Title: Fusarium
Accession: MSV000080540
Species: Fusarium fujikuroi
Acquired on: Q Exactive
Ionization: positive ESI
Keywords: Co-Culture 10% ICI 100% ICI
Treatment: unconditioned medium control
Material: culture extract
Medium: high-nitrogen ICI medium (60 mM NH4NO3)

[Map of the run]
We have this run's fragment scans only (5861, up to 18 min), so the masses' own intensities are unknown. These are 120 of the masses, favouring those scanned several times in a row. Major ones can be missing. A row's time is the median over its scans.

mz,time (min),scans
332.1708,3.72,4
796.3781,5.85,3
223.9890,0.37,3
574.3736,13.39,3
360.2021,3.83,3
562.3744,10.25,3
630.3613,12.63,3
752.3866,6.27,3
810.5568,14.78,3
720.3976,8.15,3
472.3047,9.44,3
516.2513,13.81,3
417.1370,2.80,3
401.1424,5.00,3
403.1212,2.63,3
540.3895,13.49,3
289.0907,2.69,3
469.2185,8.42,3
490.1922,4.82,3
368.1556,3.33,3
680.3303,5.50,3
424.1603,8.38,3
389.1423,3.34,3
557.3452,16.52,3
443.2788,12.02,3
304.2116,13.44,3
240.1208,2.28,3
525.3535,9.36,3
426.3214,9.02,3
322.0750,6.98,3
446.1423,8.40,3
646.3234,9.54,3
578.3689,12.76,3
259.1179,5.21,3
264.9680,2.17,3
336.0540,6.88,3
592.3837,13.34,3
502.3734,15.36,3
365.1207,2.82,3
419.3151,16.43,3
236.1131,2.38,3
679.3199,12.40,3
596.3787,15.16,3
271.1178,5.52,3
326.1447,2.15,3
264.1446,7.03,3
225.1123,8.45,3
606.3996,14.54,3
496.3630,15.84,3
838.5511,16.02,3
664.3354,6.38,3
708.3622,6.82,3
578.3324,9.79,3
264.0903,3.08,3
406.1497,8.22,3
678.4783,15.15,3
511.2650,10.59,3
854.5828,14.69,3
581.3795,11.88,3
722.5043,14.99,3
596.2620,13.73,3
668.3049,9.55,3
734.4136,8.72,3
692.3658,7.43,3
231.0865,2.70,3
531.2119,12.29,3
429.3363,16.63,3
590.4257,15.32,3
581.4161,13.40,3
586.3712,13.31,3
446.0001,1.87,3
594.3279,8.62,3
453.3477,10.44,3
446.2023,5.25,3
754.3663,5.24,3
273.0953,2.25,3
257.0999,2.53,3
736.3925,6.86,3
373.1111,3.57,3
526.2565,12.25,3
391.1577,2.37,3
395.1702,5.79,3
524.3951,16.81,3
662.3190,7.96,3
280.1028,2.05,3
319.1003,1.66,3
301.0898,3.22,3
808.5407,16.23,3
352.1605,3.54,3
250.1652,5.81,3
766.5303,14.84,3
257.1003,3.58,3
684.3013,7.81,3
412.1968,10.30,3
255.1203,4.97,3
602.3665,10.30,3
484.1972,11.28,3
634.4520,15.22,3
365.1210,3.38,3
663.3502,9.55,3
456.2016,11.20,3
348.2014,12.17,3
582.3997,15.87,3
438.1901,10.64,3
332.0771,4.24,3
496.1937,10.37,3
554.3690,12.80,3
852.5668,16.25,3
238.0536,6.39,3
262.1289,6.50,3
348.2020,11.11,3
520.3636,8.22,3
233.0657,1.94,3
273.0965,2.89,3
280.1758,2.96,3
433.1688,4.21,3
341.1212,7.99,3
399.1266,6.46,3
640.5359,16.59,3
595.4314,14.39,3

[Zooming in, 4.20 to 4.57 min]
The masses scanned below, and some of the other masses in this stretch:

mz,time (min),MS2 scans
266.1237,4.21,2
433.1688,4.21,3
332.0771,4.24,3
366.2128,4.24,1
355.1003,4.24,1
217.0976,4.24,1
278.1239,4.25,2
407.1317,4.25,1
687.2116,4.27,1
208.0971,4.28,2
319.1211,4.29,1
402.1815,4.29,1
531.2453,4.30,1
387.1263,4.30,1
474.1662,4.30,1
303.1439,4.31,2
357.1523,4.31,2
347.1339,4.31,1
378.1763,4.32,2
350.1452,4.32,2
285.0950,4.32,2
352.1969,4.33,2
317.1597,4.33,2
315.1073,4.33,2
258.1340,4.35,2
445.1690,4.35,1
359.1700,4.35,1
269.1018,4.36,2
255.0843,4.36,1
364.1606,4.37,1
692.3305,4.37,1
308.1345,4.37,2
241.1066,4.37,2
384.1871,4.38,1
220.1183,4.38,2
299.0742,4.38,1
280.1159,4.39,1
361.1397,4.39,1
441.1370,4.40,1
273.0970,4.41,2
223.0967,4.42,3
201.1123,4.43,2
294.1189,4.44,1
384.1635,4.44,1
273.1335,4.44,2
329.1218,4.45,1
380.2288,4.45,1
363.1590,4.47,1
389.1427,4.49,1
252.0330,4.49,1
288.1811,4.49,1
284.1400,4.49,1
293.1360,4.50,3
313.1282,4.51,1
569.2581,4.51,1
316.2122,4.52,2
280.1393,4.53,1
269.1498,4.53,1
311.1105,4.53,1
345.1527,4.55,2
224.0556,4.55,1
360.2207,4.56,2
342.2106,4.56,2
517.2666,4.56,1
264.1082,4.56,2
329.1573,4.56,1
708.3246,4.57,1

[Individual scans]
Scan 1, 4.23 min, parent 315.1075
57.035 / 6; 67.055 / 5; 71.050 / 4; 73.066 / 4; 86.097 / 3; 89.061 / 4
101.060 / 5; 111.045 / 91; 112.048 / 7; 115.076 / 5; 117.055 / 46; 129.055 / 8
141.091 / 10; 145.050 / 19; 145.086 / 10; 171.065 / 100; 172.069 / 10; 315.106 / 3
Tentative composition C14H19O8+.
Peaks:
  57.035 = C3H5O+
  67.055 = C5H7+
  71.050 = C4H7O+
  73.066 = C4H9O+
  101.060 = C5H9O2+
  111.045 = C6H7O2+
  115.076 = C6H11O2+
  117.055 = C5H9O3+
  129.055 = C6H9O3+
  141.091 = C8H13O2+
  145.050 = C6H9O4+
  145.086 = C7H13O3+
  171.065 = C8H11O4+
  315.106 = C14H19O8+ precursor

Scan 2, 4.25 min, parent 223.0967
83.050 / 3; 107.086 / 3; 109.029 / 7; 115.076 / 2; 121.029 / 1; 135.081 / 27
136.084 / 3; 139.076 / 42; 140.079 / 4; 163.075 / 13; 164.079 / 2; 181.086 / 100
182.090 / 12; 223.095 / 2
C12H15O4+; most likely C12H14O4 as [M+H]+. No structure assigned.
Peaks:
  109.029 = C6H5O2+
  135.081 = C9H11O+
  139.076 = C8H11O2+
  163.075 = C10H11O2+
  181.086 = C10H13O3+
  223.095 = C12H15O4+ precursor

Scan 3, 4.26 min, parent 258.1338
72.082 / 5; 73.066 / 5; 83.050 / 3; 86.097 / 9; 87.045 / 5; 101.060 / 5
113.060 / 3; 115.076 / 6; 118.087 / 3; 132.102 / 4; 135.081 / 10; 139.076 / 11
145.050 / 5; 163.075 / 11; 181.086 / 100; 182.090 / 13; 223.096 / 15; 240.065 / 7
C12H20NO5+; most likely C12H16O5 as [M+NH4]+. No structure assigned.
Peaks:
  73.066 = C4H9O+
  87.045 = C4H7O2+
  101.060 = C5H9O2+
  115.076 = C6H11O2+
  135.081 = C9H11O+
  139.076 = C8H11O2+
  145.050 = C6H9O4+
  163.075 = C10H11O2+
  181.086 = C10H13O3+
  223.096 = C12H15O4+

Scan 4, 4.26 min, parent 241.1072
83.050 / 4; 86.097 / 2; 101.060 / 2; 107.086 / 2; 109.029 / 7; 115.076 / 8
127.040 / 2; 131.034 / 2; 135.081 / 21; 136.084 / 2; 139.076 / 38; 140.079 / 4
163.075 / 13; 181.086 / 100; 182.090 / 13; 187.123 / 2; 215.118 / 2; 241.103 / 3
Tentative composition C12H17O5+.
Peaks:
  83.050 = C5H7O+
  109.029 = C6H5O2+
  115.076 = C6H11O2+
  135.081 = C9H11O+
  139.076 = C8H11O2+
  163.075 = C10H11O2+
  181.086 = C10H13O3+

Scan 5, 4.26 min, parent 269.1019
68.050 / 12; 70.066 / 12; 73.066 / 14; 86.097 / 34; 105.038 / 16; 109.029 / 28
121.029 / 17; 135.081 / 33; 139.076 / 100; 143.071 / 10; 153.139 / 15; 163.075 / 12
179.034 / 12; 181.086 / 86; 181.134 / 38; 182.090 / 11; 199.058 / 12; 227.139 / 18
Fragments with one fitting formula: 135.081 C9H11O+, 109.029 C6H5O2+, 86.097 C5H12N+.

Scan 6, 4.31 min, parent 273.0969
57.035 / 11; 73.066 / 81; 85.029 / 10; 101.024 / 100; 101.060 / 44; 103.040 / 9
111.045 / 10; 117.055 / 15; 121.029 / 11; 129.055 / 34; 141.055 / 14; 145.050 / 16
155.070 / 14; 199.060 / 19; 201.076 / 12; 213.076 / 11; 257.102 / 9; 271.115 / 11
The ion is C12H17O7+.
Peaks:
  57.035 = C3H5O+
  73.066 = C4H9O+
  85.029 = C4H5O2+
  101.024 = C4H5O3+
  101.060 = C5H9O2+
  103.040 = C4H7O3+
  111.045 = C6H7O2+
  117.055 = C5H9O3+
  121.029 = C7H5O2+
  129.055 = C6H9O3+
  141.055 = C7H9O3+
  145.050 = C6H9O4+
  155.070 = C8H11O3+
  199.060 = C9H11O5+
  201.076 = C9H13O5+
  213.076 = C10H13O5+

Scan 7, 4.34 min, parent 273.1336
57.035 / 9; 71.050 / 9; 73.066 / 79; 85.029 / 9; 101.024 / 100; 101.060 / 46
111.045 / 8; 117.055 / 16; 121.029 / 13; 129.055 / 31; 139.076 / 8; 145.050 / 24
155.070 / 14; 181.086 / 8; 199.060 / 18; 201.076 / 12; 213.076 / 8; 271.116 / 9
Ranked ion formulas (unconfirmed): C13H21O6+, score 0.67. Top candidate: [M+H]+ of C13H20O6. If C13H21O6+: fragments: 213.076 C10H13O5+, 201.076 C9H13O5+, 199.060 C9H11O5+, 181.086 C10H13O3+, 155.070 C8H11O3+, 145.050 C6H9O4+, 139.076 C8H11O2+, 129.055 C6H9O3+, 121.029 C7H5O2+, 117.055 C5H9O3+, 111.045 C6H7O2+, 101.060 C5H9O2+, 101.024 C4H5O3+, 85.029 C4H5O2+, 73.066 C4H9O+, 71.050 C4H7O+, 57.035 C3H5O+.

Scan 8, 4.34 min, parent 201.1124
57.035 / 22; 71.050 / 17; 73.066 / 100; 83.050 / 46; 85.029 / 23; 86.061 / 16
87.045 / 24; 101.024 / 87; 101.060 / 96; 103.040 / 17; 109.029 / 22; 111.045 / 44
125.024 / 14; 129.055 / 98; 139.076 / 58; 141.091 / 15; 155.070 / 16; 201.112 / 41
The ion is C10H17O4+.
Peaks:
  57.035 = C3H5O+
  71.050 = C4H7O+
  73.066 = C4H9O+
  83.050 = C5H7O+
  85.029 = C4H5O2+
  87.045 = C4H7O2+
  101.024 = C4H5O3+
  101.060 = C5H9O2+
  103.040 = C4H7O3+
  109.029 = C6H5O2+
  111.045 = C6H7O2+
  129.055 = C6H9O3+
  139.076 = C8H11O2+
  141.091 = C8H13O2+
  155.070 = C8H11O3+
  201.112 = C10H17O4+ precursor

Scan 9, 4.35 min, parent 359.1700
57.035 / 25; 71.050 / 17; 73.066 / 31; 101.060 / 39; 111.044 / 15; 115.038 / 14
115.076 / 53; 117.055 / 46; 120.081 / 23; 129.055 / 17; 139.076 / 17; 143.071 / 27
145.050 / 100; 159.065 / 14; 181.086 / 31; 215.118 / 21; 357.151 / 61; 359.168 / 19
Fragments with one fitting formula: 129.055 C6H9O3+, 120.081 C8H10N+, 117.055 C5H9O3+, 115.076 C6H11O2+, 111.044 C6H7O2+, 101.060 C5H9O2+, 73.066 C4H9O+.

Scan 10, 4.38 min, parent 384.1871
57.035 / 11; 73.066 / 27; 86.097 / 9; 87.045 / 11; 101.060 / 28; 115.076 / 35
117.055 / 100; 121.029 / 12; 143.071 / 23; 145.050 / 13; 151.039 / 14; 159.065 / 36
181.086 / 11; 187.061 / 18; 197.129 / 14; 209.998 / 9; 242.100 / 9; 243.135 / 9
Ranked ion formulas (unconfirmed): C15H30NO10+, score 0.36. Fragments with one fitting formula: 117.055 C5H9O3+, 115.076 C6H11O2+, 101.060 C5H9O2+, 87.045 C4H7O2+, 86.097 C5H12N+, 73.066 C4H9O+.

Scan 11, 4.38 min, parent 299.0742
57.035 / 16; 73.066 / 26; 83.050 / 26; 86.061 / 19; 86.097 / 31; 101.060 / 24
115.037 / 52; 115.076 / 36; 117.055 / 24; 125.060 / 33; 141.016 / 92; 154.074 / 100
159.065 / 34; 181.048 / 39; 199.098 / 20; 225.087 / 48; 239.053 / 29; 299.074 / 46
Fragments with one fitting formula: 125.060 C7H9O2+, 117.055 C5H9O3+, 115.076 C6H11O2+, 101.060 C5H9O2+, 86.097 C5H12N+, 86.061 C4H8NO+, 83.050 C5H7O+.

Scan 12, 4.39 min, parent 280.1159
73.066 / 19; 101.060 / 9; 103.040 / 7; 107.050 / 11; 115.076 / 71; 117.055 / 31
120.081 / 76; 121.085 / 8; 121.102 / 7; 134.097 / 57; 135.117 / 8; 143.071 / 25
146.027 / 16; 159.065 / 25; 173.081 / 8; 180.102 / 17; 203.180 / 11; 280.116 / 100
Fragments with one fitting formula: 134.097 C9H12N+, 121.102 C9H13+, 120.081 C8H10N+, 117.055 C5H9O3+, 115.076 C6H11O2+, 107.050 C7H7O+, 103.040 C4H7O3+, 101.060 C5H9O2+, 73.066 C4H9O+.

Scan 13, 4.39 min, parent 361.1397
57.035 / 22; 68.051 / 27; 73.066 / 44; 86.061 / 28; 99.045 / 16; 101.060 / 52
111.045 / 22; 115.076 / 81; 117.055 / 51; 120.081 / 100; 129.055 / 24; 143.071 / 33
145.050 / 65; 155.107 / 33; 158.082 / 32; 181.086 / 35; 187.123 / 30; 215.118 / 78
Ranked ion formulas (unconfirmed): C18H21N2O6+, score 0.16. Fragments with one fitting formula: 158.082 C7H12NO3+, 129.055 C6H9O3+, 120.081 C8H10N+, 117.055 C5H9O3+, 115.076 C6H11O2+, 111.045 C6H7O2+, 101.060 C5H9O2+, 99.045 C5H7O2+, 86.061 C4H8NO+.

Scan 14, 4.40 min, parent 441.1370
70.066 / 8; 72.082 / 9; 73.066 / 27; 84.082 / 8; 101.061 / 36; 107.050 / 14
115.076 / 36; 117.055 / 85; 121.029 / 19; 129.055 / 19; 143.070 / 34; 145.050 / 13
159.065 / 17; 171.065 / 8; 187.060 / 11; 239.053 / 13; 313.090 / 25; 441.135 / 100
Fragments with one fitting formula: 129.055 C6H9O3+, 117.055 C5H9O3+, 115.076 C6H11O2+, 107.050 C7H7O+, 101.061 C5H9O2+, 84.082 C5H10N+, 72.082 C4H10N+, 70.066 C4H8N+.

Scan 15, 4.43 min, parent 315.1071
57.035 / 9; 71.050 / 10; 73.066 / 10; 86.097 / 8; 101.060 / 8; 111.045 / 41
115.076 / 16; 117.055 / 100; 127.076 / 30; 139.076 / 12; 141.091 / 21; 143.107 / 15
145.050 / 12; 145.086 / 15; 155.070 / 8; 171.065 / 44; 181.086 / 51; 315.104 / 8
Tentative composition C14H19O8+.
Peaks:
  57.035 = C3H5O+
  71.050 = C4H7O+
  73.066 = C4H9O+
  101.060 = C5H9O2+
  111.045 = C6H7O2+
  115.076 = C6H11O2+
  117.055 = C5H9O3+
  127.076 = C7H11O2+
  139.076 = C8H11O2+
  141.091 = C8H13O2+
  143.107 = C8H15O2+
  145.050 = C6H9O4+
  145.086 = C7H13O3+
  155.070 = C8H11O3+
  171.065 = C8H11O4+
  181.086 = C10H13O3+

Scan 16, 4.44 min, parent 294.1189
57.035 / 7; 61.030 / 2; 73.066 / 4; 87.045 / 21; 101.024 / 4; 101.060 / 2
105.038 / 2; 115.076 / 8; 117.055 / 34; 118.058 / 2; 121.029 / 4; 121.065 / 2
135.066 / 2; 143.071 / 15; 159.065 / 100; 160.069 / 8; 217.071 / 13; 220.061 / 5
Ranked ion formulas (unconfirmed): C11H20NO8+, score 0.38. Fragments with one fitting formula: 117.055 C5H9O3+, 115.076 C6H11O2+, 87.045 C4H7O2+.

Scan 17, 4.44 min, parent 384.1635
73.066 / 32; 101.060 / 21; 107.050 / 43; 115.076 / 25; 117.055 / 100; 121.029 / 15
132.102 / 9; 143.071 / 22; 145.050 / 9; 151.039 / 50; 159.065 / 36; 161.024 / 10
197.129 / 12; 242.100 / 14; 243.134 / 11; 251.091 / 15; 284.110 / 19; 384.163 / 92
Ranked ion formulas (unconfirmed): C18H26NO8+, score 0.13. Fragments with one fitting formula: 132.102 C6H14NO2+, 117.055 C5H9O3+, 115.076 C6H11O2+, 107.050 C7H7O+, 101.060 C5H9O2+.

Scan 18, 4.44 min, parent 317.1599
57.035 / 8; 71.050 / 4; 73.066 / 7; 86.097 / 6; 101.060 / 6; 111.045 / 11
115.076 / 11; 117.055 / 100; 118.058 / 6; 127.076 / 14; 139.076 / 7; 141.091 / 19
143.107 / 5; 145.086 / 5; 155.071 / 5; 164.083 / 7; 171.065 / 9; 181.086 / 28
Ranked ion formulas (unconfirmed): C15H25O7+, score 0.57; C16H21N4O3+, score 0.10. Top candidate: [M+H]+ of C15H24O7. If C15H25O7+: assigned ions: 181.086 C10H13O3+, 171.065 C8H11O4+, 155.071 C8H11O3+, 145.086 C7H13O3+, 143.107 C8H15O2+, 141.091 C8H13O2+, 139.076 C8H11O2+, 127.076 C7H11O2+, 117.055 C5H9O3+, 115.076 C6H11O2+, 111.045 C6H7O2+, 101.060 C5H9O2+, 73.066 C4H9O+, 57.035 C3H5O+.

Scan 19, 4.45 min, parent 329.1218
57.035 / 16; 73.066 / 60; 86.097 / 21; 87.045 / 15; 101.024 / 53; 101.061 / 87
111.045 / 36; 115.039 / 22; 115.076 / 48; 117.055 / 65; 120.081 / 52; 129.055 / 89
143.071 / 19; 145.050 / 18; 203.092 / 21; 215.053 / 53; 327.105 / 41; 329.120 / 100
Fragments with one fitting formula: 129.055 C6H9O3+, 120.081 C8H10N+, 117.055 C5H9O3+, 115.076 C6H11O2+, 115.039 C5H7O3+, 111.045 C6H7O2+, 101.061 C5H9O2+, 101.024 C4H5O3+, 87.045 C4H7O2+, 86.097 C5H12N+.

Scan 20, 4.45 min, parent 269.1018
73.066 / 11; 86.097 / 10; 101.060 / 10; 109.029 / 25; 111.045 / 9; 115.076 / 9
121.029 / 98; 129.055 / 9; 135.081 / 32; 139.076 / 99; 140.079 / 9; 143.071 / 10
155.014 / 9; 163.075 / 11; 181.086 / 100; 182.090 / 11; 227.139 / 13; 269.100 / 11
Ion C13H17O6+; neutral C13H16O6, RDBE 6; structure open.
Peaks:
  73.066 = C4H9O+
  101.060 = C5H9O2+
  109.029 = C6H5O2+
  111.045 = C6H7O2+
  115.076 = C6H11O2+
  121.029 = C7H5O2+
  129.055 = C6H9O3+
  135.081 = C9H11O+
  139.076 = C8H11O2+
  163.075 = C10H11O2+
  181.086 = C10H13O3+
  269.100 = C13H17O6+ precursor

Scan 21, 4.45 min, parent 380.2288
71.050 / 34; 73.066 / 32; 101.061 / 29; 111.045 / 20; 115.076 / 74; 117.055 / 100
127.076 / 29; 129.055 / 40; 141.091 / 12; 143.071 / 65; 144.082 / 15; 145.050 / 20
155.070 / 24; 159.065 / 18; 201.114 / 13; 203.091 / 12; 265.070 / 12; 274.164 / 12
Ranked ion formulas (unconfirmed): C17H34NO8+, score 0.13. Fragments with one fitting formula: 129.055 C6H9O3+, 127.076 C7H11O2+, 117.055 C5H9O3+, 115.076 C6H11O2+, 111.045 C6H7O2+, 101.061 C5H9O2+.

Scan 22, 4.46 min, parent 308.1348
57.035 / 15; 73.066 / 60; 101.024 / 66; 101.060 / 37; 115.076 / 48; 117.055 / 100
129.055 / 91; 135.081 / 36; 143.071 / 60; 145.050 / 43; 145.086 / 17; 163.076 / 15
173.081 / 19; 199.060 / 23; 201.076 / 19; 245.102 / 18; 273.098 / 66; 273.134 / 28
Tentative composition C12H22NO8+.
Peaks:
  57.035 = C3H5O+
  73.066 = C4H9O+
  101.024 = C4H5O3+
  101.060 = C5H9O2+
  115.076 = C6H11O2+
  117.055 = C5H9O3+
  129.055 = C6H9O3+
  135.081 = C9H11O+
  145.050 = C6H9O4+
  145.086 = C7H13O3+
  163.076 = C10H11O2+
  173.081 = C8H13O4+
  199.060 = C9H11O5+
  201.076 = C9H13O5+
  245.102 = C11H17O6+
  273.098 = C12H17O7+

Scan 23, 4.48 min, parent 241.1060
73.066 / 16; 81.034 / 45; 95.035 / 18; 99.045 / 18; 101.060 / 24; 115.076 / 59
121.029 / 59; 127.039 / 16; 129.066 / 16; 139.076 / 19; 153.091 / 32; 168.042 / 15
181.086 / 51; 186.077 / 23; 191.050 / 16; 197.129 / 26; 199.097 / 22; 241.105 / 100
Losses from the precursor: C2H2O to 199.097, C2H4O2 to 181.086. Fragments with one fitting formula: 127.039 C6H7O3+, 115.076 C6H11O2+, 101.060 C5H9O2+, 99.045 C5H7O2+, 95.035 C3H3N4+.

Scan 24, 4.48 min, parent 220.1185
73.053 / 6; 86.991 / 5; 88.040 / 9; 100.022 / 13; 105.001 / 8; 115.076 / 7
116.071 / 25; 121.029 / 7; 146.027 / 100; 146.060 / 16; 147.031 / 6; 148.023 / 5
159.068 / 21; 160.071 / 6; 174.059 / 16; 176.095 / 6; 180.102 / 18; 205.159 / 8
Tentative composition C9H18NO5+. A better scan would help confirm this. Much of the strong signal is not assigned to this ion.

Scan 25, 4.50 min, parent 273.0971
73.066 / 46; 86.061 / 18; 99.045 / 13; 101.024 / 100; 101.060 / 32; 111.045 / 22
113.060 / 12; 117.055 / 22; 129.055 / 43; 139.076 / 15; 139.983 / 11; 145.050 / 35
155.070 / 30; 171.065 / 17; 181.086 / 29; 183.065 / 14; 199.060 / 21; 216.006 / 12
Losses from the precursor: C6H10O5 to 111.045. Fragments with one fitting formula: 129.055 C6H9O3+, 117.055 C5H9O3+, 113.060 C6H9O2+, 111.045 C6H7O2+, 101.060 C5H9O2+, 101.024 C4H5O3+, 99.045 C5H7O2+, 86.061 C4H8NO+.

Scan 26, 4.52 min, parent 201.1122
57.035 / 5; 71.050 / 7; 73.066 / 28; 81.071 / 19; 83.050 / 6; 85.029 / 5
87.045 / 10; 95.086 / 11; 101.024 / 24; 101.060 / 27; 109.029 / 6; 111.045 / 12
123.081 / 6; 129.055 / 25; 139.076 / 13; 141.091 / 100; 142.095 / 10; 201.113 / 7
The ion is C10H17O4+.
Structure candidates for C10H16O4 [M+H]+, most likely first:
  1,6-dioxacyclododecane-7,12-dione, O=C1CCCCC(=O)OCCCCO1 0.10
  something else 0.90
Peaks:
  57.035 = C3H5O+
  71.050 = C4H7O+
  73.066 = C4H9O+
  81.071 = C6H9+
  83.050 = C5H7O+
  85.029 = C4H5O2+
  87.045 = C4H7O2+
  95.086 = C7H11+
  101.024 = C4H5O3+
  101.060 = C5H9O2+
  109.029 = C6H5O2+
  111.045 = C6H7O2+
  123.081 = C8H11O+
  129.055 = C6H9O3+
  139.076 = C8H11O2+
  141.091 = C8H13O2+
  201.113 = C10H17O4+ precursor

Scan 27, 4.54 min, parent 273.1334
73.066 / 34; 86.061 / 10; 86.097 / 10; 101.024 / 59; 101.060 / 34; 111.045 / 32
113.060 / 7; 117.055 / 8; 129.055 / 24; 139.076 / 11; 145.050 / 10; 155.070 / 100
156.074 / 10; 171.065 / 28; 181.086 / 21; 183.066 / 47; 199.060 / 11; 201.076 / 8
Formula C13H20O6 ([M+H]+), rings plus double bonds: 4. No structure assigned.
Peaks:
  73.066 = C4H9O+
  101.024 = C4H5O3+
  101.060 = C5H9O2+
  111.045 = C6H7O2+
  113.060 = C6H9O2+
  117.055 = C5H9O3+
  129.055 = C6H9O3+
  139.076 = C8H11O2+
  145.050 = C6H9O4+
  155.070 = C8H11O3+
  171.065 = C8H11O4+
  181.086 = C10H13O3+
  183.066 = C9H11O4+
  199.060 = C9H11O5+
  201.076 = C9H13O5+

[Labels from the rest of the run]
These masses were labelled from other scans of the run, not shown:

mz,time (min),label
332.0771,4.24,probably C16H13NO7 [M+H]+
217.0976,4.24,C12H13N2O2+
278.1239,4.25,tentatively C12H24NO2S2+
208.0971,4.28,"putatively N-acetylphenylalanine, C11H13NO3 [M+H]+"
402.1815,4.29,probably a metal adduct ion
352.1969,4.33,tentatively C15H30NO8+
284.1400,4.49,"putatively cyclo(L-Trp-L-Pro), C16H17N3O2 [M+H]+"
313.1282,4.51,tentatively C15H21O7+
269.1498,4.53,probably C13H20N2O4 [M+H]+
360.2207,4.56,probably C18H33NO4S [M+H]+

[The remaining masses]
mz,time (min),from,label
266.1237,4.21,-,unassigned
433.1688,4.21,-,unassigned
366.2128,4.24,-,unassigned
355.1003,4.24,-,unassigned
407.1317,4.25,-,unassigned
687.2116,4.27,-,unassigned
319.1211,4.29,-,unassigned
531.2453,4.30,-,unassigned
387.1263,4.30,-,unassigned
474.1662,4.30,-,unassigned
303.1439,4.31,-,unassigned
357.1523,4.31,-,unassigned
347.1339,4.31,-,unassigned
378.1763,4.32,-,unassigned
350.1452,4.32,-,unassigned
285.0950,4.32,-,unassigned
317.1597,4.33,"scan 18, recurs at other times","unassigned (perhaps background, or a peak's tail)"
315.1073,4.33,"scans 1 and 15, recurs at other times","tentatively C14H19O8+ (perhaps background, or a peak's tail)"
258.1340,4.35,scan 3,probably C12H16O5 [M+NH4]+
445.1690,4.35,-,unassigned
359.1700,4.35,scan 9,unassigned
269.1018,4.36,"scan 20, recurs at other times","C13H17O6+ (perhaps background, or a peak's tail)"
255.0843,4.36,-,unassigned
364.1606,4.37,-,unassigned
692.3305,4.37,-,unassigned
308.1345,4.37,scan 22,tentatively C12H22NO8+
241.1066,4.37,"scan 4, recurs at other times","tentatively C12H17O5+ (perhaps background, or a peak's tail)"
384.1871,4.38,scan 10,unassigned
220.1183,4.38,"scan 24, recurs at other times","tentatively C9H18NO5+ (the spectrum may be mixed) (perhaps background, or a peak's tail)"
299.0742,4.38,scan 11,unassigned
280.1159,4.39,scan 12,unassigned
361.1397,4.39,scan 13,unassigned
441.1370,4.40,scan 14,unassigned
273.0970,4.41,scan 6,C12H17O7+
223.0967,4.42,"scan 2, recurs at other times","probably C12H14O4 [M+H]+ (perhaps background, or a peak's tail)"
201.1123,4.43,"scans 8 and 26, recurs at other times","C10H17O4+ (perhaps background, or a peak's tail)"
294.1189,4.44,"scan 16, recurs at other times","unassigned (perhaps background, or a peak's tail)"
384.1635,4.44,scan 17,unassigned
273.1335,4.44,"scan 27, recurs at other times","probably C13H20O6 [M+H]+ (perhaps background, or a peak's tail)"
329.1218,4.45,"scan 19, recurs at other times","unassigned (perhaps background, or a peak's tail)"
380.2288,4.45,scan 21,unassigned
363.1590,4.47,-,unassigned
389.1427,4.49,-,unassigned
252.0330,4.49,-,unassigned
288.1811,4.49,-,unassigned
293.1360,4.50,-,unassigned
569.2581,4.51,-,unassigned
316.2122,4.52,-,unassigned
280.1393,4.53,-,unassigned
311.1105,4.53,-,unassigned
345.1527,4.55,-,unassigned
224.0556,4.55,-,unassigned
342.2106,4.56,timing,probably [M+H-H2O]+ of the molecule that gives 360.2207 (C18H33NO4S)
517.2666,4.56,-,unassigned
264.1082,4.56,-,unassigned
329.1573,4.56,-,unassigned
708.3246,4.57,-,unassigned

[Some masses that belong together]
- At 4.56 min, 2 masses probably come from one molecule, C18H33NO4S: 360.2207 [M+H]+ and 342.2106 [M+H-H2O]+.